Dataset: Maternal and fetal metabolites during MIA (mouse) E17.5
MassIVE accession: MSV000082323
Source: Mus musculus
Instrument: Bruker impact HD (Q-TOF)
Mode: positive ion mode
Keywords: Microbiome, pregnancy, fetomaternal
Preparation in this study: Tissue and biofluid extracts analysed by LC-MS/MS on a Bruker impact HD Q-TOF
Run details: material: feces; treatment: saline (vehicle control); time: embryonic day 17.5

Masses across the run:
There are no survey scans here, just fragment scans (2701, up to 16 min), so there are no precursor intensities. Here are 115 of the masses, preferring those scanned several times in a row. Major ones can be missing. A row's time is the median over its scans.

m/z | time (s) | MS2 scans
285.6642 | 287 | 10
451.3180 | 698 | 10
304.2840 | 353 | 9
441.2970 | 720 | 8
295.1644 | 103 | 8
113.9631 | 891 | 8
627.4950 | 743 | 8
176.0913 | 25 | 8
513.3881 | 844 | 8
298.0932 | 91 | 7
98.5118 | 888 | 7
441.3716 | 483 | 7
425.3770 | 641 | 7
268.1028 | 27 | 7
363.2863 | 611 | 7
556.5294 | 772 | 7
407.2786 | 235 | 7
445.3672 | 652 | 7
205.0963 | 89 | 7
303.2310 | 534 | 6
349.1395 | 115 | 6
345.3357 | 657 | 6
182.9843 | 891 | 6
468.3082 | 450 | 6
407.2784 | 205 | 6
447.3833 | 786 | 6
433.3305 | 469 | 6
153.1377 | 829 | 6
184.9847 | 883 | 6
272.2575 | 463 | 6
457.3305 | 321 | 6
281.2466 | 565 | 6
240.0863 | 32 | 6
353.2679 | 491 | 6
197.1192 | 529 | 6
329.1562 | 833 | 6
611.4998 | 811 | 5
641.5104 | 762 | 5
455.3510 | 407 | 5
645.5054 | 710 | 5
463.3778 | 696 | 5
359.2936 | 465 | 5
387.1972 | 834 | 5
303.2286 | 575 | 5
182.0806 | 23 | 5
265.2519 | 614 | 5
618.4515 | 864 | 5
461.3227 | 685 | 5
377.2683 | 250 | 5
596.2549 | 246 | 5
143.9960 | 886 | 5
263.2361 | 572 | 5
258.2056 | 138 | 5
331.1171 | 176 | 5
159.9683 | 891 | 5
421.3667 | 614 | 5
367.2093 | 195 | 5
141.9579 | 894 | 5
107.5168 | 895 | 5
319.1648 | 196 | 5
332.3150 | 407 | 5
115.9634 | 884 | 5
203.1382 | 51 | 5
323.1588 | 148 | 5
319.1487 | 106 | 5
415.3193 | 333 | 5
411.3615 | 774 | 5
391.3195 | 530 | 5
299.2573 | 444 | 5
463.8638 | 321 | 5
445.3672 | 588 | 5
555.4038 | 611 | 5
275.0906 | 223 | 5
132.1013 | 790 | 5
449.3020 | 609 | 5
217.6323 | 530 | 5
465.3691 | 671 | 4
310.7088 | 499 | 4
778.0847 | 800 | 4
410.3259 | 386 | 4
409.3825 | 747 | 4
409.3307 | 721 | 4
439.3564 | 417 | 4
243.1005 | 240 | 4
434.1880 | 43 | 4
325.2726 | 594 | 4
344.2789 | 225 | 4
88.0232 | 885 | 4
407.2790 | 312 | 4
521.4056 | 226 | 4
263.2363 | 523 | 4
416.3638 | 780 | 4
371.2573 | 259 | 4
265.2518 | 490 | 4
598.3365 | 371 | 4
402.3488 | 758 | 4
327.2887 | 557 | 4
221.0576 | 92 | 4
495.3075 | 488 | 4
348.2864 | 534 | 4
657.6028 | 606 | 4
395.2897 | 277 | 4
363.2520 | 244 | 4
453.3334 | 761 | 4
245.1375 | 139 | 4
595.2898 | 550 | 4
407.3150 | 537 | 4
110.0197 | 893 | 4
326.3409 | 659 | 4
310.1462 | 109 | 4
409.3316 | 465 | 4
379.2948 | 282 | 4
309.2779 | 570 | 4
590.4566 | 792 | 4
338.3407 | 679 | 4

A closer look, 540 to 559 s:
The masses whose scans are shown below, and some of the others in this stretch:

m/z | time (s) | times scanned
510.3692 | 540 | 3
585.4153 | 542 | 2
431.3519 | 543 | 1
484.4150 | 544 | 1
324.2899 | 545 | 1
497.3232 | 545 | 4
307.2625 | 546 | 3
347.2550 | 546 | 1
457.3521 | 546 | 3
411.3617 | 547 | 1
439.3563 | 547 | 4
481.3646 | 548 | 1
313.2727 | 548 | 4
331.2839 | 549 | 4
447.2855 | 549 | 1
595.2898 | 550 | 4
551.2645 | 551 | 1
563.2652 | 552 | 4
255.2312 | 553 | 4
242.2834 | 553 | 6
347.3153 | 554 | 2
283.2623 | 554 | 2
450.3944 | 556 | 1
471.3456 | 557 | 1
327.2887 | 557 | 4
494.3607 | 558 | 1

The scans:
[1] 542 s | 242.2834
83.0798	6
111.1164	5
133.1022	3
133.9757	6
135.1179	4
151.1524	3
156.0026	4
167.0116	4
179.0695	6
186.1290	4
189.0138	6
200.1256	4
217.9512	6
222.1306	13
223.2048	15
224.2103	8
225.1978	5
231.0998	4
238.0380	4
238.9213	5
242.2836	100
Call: Best ion formula, uncertain: C16H36N+.

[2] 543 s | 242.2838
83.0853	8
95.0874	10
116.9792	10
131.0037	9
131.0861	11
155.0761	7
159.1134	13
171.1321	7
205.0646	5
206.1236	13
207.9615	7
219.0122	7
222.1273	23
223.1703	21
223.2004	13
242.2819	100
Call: Best ion formula, uncertain: C16H36N+.

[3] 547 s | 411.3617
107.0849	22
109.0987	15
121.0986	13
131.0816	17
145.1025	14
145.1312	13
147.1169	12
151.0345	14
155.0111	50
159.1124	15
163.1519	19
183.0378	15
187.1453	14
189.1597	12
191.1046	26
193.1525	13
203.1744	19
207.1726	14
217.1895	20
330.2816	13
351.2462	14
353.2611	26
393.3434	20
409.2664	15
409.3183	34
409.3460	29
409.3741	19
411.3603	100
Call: Low-mass fragments fit 147.1169 C11H15+, 107.0849 C8H11+.

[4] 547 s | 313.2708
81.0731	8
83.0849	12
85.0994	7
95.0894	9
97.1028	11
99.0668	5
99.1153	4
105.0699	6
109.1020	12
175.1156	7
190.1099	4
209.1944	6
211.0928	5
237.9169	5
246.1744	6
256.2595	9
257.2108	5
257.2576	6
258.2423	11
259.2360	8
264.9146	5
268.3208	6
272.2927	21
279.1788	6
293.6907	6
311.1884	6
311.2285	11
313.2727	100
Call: Best ion formula, uncertain: C19H37O3+. This scan alone may not settle the call.

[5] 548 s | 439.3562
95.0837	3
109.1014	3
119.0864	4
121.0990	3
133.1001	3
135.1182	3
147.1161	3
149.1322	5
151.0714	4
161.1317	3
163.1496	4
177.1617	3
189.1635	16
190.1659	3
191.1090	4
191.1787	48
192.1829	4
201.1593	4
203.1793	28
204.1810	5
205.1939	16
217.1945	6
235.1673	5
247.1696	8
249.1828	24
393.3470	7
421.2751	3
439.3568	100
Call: Composition C30H47O2+; not identified further. (p = 1.00).
Fragment ions:
- 109.1014: C8H13+
- 133.1001: C10H13+
- 147.1161: C11H15+
- 149.1322: C11H17+
- 161.1317: C12H17+
- 177.1617: C13H21+
- 189.1635: C14H21+
- 191.1787: C14H23+
- 203.1793: C15H23+
- 205.1939: C15H25+
- 217.1945: C16H25+
- 235.1673: C15H23O2+
- 247.1696: C16H23O2+
- 249.1828: C16H25O2+
- 393.3470: C29H45+ (loss of CH2O2)
- 439.3568: C30H47O2+ (precursor)

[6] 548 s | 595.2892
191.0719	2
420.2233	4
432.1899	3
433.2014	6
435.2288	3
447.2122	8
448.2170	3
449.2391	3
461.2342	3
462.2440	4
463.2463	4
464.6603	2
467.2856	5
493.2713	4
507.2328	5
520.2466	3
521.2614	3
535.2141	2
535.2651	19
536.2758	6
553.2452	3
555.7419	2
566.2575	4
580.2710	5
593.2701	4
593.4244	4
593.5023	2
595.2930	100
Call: Losses from the precursor: C2H4O2 to 535.2651, C5H8O4 to 463.2463.

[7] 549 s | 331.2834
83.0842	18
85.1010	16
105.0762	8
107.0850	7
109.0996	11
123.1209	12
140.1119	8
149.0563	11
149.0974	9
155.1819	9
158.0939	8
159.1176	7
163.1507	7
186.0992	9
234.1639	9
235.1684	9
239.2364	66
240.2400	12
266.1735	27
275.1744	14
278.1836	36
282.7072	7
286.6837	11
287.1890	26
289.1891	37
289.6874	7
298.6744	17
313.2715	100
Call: Likely formula C19H38O4 ([M+H]+, ion C19H39O4+). (p = 0.71).
Fragment ions:
- 83.0842: C6H11+
- 85.1010: C6H13+
- 107.0850: C8H11+
- 109.0996: C8H13+
- 239.2364: C16H31O+ (loss of C3H8O3)
- 313.2715: C19H37O3+ (loss of H2O)

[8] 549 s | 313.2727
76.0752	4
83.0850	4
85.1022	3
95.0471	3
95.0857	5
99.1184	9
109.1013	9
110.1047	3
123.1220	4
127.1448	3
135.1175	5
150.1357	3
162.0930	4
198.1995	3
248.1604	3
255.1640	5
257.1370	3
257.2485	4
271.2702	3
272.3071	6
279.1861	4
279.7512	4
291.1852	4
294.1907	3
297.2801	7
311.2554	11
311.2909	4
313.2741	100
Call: Best ion formula, uncertain: C19H37O3+.

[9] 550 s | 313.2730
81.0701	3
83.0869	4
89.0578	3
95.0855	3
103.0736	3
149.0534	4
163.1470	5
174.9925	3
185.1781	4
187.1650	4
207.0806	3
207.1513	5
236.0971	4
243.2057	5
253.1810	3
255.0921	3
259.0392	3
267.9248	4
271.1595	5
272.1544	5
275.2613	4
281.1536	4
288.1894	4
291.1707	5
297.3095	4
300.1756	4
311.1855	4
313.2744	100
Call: Best ion formula, uncertain: C19H37O3+.

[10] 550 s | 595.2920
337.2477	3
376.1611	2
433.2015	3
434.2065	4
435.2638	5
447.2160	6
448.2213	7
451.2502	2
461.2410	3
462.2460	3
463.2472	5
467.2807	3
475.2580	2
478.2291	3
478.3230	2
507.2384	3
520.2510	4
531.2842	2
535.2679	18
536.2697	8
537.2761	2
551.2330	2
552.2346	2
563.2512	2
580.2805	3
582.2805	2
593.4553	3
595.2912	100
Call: Losses from the precursor: C2H4O2 to 535.2679, C5H8O4 to 463.2472.

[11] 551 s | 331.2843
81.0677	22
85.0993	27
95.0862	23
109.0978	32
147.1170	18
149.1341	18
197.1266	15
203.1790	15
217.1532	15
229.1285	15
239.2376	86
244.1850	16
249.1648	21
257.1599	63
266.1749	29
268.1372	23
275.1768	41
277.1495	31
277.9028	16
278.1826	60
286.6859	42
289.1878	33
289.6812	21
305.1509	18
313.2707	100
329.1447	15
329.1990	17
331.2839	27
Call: A weak lead: MG 16:0, C19H38O4, [M+H]+. Much of the strong signal is not assigned to this ion.

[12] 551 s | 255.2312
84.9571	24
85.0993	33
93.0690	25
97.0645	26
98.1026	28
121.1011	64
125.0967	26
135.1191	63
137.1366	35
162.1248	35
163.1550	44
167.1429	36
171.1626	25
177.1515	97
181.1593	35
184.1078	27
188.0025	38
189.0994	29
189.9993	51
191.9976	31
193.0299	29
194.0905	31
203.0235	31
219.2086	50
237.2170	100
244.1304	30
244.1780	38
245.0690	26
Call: Composition C16H31O2+; not identified further.

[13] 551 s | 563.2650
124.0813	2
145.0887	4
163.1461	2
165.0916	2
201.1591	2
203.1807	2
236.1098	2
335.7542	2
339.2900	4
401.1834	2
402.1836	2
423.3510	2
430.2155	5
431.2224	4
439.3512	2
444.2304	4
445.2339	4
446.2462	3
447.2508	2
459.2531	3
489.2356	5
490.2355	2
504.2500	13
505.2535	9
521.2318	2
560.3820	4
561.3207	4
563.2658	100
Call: Best ion formula, uncertain: C34H35N4O4+.

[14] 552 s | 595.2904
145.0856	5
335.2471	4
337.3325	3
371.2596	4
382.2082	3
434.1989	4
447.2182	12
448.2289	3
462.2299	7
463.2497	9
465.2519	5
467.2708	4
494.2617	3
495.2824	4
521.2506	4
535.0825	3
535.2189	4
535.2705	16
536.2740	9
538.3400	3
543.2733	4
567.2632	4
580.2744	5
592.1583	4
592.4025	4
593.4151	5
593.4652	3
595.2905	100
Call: Losses from the precursor: C2H4O2 to 535.2705, C5H8O4 to 463.2497.

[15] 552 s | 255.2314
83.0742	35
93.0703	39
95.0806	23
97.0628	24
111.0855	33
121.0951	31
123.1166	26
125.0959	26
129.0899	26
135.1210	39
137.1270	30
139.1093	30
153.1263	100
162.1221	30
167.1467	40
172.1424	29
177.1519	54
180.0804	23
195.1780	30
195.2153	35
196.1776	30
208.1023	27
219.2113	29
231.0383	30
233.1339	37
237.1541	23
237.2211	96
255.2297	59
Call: Composition C16H31O2+; not identified further.

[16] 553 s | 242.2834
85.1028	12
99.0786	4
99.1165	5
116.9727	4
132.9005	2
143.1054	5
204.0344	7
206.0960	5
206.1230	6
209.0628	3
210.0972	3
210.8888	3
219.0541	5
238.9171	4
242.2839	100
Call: Best ion formula, uncertain: C16H36N+.

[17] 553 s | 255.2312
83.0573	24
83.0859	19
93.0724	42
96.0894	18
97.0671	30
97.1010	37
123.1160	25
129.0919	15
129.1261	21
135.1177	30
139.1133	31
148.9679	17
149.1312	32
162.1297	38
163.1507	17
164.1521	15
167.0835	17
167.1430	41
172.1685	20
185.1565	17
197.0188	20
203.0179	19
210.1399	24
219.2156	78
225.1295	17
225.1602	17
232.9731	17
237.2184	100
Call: Composition C16H31O2+; not identified further. Much of the strong signal is not assigned to this ion.

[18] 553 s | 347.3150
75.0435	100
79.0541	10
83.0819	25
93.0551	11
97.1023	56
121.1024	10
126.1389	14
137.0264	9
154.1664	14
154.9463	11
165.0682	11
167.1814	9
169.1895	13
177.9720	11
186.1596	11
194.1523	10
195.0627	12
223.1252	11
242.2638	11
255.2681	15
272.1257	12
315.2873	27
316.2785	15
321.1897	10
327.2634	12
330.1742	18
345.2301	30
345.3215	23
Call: Best ion formula, uncertain: C20H43O4+.

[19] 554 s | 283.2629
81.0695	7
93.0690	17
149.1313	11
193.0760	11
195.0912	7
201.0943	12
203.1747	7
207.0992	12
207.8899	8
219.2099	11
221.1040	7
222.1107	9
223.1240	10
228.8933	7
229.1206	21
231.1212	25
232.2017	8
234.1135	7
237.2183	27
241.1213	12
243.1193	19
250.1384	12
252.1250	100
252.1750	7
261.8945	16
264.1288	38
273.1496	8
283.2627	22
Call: Best ion formula, uncertain: C18H35O2+. Much of the strong signal is not assigned to this ion.

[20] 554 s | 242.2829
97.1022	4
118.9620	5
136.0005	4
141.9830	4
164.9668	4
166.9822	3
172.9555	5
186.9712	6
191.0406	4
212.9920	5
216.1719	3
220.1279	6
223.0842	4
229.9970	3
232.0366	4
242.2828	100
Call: Composition C16H36N+; not identified further. This scan alone may not settle the call.

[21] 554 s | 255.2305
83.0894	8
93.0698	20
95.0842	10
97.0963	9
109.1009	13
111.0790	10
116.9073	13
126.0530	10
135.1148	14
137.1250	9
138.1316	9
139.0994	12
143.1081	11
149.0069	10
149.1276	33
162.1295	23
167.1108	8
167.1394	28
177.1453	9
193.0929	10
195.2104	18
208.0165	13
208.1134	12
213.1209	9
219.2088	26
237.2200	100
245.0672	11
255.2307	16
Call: Composition C16H31O2+; not identified further. (p = 0.97).
Fragment ions:
- 93.0698: C7H9+
- 95.0842: C7H11+
- 109.1009: C8H13+
- 111.0790: C7H11O+
- 195.2104: C14H27+ (loss of C2H4O2)
- 219.2088: C16H27+ (loss of 2 H2O)
- 237.2200: C16H29O+ (loss of H2O)
- 255.2307: C16H31O2+ (precursor)

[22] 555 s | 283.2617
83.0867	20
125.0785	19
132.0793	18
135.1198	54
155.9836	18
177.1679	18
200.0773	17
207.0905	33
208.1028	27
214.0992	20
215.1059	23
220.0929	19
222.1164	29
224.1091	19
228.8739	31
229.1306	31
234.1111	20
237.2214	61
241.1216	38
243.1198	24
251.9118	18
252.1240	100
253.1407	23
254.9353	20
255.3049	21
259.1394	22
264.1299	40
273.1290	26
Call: Composition C18H35O2+; not identified further. This scan alone may not settle the call. Much of the strong signal is not assigned to this ion.

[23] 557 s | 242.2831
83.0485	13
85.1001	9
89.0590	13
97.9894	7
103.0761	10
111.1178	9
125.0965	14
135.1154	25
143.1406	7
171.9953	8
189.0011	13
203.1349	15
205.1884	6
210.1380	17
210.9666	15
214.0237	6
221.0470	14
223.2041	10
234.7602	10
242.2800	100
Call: Low-mass fragments fit 85.1001 C6H13+.

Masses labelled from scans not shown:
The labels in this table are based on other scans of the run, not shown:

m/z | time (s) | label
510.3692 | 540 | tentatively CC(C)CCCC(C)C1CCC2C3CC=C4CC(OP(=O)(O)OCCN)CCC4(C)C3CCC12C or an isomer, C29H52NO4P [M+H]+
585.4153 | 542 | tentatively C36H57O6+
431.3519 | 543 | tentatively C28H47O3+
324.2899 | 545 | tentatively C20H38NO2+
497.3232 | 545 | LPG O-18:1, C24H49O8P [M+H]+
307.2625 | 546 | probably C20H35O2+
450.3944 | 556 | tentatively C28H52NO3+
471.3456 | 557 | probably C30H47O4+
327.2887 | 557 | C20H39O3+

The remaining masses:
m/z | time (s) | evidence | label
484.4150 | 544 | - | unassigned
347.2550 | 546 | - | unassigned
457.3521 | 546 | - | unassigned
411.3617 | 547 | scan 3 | unassigned
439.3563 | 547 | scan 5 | C30H47O2+
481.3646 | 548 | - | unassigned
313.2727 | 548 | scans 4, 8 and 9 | tentatively C19H37O3+
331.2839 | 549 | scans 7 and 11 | tentatively MG 16:0, C19H38O4 [M+H]+ (the spectrum may be mixed)
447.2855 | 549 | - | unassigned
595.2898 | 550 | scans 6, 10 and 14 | unassigned
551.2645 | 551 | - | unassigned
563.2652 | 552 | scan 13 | tentatively C34H35N4O4+
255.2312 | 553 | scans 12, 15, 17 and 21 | probably C16H31O2+
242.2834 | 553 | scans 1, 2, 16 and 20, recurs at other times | tentatively C16H36N+ (perhaps background, or a peak's tail)
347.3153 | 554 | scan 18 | tentatively C20H43O4+
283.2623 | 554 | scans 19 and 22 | tentatively C18H35O2+ (the spectrum may be mixed)
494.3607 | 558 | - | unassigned